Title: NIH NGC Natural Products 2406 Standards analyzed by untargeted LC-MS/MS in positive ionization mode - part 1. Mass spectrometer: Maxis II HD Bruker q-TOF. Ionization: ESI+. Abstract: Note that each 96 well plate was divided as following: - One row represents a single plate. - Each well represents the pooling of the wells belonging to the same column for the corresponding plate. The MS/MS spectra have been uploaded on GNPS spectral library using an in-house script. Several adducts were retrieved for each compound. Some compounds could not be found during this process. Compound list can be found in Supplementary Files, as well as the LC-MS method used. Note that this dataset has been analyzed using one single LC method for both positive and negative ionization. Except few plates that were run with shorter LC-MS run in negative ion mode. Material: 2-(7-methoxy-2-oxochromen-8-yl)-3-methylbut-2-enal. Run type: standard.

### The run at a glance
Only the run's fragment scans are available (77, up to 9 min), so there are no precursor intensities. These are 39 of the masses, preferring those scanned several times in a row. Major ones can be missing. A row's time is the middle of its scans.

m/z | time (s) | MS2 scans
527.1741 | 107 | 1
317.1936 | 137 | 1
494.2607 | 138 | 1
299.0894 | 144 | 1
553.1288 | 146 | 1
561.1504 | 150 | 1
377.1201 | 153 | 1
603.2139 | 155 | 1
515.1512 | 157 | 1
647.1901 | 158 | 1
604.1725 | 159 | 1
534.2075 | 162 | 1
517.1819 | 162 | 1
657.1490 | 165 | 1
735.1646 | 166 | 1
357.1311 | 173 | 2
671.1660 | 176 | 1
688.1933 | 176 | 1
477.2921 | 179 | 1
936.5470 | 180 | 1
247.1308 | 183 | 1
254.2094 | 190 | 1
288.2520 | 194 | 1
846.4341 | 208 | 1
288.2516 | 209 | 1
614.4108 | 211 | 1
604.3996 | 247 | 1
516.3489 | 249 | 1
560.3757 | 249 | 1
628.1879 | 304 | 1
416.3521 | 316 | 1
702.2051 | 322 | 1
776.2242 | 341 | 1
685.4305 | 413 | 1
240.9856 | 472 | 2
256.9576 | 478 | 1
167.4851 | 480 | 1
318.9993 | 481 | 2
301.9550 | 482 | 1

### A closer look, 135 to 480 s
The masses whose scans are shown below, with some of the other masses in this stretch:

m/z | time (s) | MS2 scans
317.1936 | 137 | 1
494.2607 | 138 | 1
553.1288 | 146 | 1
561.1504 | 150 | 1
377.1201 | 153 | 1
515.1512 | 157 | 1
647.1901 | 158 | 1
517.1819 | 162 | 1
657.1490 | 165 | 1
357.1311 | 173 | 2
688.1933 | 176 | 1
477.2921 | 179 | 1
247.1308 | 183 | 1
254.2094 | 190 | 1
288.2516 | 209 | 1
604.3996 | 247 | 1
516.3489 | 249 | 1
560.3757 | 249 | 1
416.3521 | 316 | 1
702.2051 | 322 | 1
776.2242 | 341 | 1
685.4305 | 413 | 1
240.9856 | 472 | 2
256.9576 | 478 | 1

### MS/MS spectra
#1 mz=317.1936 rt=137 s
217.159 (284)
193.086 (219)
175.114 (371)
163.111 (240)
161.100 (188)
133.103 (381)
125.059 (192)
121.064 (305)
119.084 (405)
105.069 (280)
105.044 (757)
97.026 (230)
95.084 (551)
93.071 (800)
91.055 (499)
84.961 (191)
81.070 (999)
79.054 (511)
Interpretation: CCCC(O)CC1CC(O)C=CC(O)C(O)C(C)(C)C(=O)O1; C16H28O6, [M+H]+. No standard was run. Likely class: Oxocins.
Peak assignments:
79.054 = C6H7+
81.070 = C6H9+
91.055 = C7H7+
93.071 = C7H9+
95.084 = C7H11+
105.069 = C8H9+
119.084 = C9H11+
121.064 = C8H9O+
125.059 = C7H9O2+
133.103 = C10H13+
163.111 = C11H15O+
217.159 = C15H21O+
Chance of each structure for C16H28O6 [M+H]+:
CCCC(O)CC1CC(O)C=CC(O)C(O)C(C)(C)C(=O)O1: 1.00
none of these: 0.00

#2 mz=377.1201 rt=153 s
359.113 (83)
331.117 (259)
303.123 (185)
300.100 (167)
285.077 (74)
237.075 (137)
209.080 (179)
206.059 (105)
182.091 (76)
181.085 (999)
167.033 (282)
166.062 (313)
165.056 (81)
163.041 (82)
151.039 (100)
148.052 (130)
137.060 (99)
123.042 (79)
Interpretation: Ion C19H21O8+, likely [M+H]+ of C19H20O8; structure open.
Peak assignments:
123.042 = C7H7O2+
137.060 = C8H9O2+
151.039 = C8H7O3+
163.041 = C9H7O3+
165.056 = C9H9O3+
167.033 = C8H7O4+
181.085 = C10H13O3+
209.080 = C11H13O4+
237.075 = C12H13O5+
285.077 = C16H13O5+ (loss of C3H8O3)
303.123 = C17H19O5+ (loss of C2H2O3)
331.117 = C18H19O6+ (loss of CH2O2)
359.113 = C19H19O7+ (loss of H2O)
Chance of each structure for C19H20O8 [M+H]+:
COc1cc(O)c2c(c1)OC(c1cc(OC)c(OC)c(OC)c1)C(O)C2=O: 0.48
none of these: 0.52

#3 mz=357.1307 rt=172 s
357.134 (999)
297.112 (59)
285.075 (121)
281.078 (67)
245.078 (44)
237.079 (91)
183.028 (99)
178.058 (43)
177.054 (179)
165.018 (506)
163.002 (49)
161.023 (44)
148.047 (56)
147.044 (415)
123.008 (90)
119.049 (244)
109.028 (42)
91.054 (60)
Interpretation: [M+H]+ of C20H20O6; a weak lead is CC(C)(O)C1Oc2cc3c(cc2C1O)C(=O)CC(c1ccc(O)cc1)O3 or something close to it.
Peak assignments:
91.054 = C7H7+
109.028 = C6H5O2+
119.049 = C8H7O+
147.044 = C9H7O2+
161.023 = C9H5O3+
165.018 = C8H5O4+
177.054 = C10H9O3+
183.028 = C8H7O5+
245.078 = C14H13O4+
281.078 = C17H13O4+ (loss of C3H8O2)
285.075 = C16H13O5+ (loss of C4H8O)
297.112 = C18H17O4+ (loss of C2H4O2)
357.134 = C20H21O6+ precursor
Chance of each structure for C20H20O6 [M+H]+:
CC(C)(O)C1Oc2cc3c(cc2C1O)C(=O)CC(c1ccc(O)cc1)O3: 0.25
CC1(C)Oc2cc3c(cc2C(O)C1O)C(=O)CC(c1ccc(O)cc1)O3 (in silico): 0.03
none of these: 0.72

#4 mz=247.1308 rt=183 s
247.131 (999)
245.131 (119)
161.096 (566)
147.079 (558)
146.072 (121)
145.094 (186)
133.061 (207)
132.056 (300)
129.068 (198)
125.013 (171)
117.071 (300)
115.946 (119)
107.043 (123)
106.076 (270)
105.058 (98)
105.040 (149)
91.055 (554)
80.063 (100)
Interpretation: Ion formula probably C15H19O3+.
Peak assignments:
91.055 = C7H7+
117.071 = C9H9+
129.068 = C10H9+
147.079 = C10H11O+
161.096 = C11H13O+ (loss of C4H6O2)
247.131 = C15H19O3+ precursor

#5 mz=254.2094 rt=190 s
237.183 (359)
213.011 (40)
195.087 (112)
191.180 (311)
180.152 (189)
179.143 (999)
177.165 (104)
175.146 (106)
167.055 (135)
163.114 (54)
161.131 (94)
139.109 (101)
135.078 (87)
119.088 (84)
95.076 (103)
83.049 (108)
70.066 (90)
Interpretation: Ion formula probably C15H28NO2+.
Peak assignments:
70.066 = C4H8N+
83.049 = C5H7O+
161.131 = C12H17+
177.165 = C13H21+ (loss of C2H7NO2)
179.143 = C12H19O+ (loss of C3H9NO)
191.180 = C14H23+ (loss of CH5NO2)
237.183 = C15H25O2+ (loss of NH3)

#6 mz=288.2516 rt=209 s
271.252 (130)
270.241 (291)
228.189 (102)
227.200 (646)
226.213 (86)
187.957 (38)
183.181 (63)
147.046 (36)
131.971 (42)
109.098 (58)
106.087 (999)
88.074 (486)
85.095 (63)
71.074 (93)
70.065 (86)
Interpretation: [M+H]+ of C16H33NO3: Lauryl diethanolamide, CCCCCCCCCCCC(=O)N(CCO)CCO, or an isomer much like it. Likely class: Fatty Acyls.
Peak assignments:
70.065 = C4H8N+
88.074 = C4H10NO+
106.087 = C4H12NO2+
227.200 = C14H27O2+ (loss of C2H7NO)
270.241 = C16H32NO2+ (loss of H2O)
Chance of each structure for C16H33NO3 [M+H]+:
Lauryl diethanolamide, CCCCCCCCCCCC(=O)N(CCO)CCO: 0.15
none of these: 0.85

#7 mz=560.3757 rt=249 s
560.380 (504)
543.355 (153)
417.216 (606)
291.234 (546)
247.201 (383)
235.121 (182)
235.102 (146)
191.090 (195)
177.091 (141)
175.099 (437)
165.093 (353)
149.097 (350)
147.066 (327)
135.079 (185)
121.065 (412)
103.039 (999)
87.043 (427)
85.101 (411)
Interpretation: The ion is C29H54NO9+.
Peak assignments:
85.101 = C6H13+
87.043 = C4H7O2+
103.039 = C4H7O3+
121.065 = C8H9O+
135.079 = C9H11O+
147.066 = C6H11O4+
149.097 = C10H13O+
177.091 = C11H13O2+
191.090 = C8H15O5+
291.234 = C19H31O2+
417.216 = C20H33O9+
543.355 = C29H51O9+ (loss of NH3)
560.380 = C29H54NO9+ precursor

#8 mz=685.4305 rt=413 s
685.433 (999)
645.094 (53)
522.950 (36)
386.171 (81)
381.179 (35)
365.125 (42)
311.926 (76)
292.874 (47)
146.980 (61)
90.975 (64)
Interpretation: Ion formula probably C42H63NaO4P+. This ion alone may not settle the call.

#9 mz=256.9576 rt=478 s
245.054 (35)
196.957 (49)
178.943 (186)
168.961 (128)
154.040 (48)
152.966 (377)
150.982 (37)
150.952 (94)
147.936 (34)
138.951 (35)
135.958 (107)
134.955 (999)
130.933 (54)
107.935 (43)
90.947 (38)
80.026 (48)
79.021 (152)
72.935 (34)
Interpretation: Likely inorganic or metal-containing ion.

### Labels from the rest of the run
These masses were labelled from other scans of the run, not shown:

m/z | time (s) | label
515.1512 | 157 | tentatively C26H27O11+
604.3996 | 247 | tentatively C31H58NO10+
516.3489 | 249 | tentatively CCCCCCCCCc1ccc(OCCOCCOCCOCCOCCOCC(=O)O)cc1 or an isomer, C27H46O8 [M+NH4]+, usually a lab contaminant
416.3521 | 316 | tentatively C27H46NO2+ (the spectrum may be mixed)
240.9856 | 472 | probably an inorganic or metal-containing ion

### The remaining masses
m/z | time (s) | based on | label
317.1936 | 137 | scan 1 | CCCC(O)CC1CC(O)C=CC(O)C(O)C(C)(C)C(=O)O1, C16H28O6 [M+H]+
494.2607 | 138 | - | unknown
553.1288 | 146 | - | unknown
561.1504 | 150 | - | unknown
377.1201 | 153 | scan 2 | probably C19H20O8 [M+H]+
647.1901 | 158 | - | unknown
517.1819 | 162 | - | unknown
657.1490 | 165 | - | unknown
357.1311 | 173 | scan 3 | tentatively CC(C)(O)C1Oc2cc3c(cc2C1O)C(=O)CC(c1ccc(O)cc1)O3 or an isomer, C20H20O6 [M+H]+
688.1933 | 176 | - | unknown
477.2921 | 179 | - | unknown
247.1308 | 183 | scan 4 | tentatively C15H19O3+
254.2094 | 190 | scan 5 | tentatively C15H28NO2+
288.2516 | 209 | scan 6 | Lauryl diethanolamide or an isomer, C16H33NO3 [M+H]+, usually a lab contaminant
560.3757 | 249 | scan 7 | C29H54NO9+
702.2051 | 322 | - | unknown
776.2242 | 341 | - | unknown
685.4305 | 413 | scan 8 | tentatively C42H63NaO4P+
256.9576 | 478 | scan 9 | probably an inorganic or metal-containing ion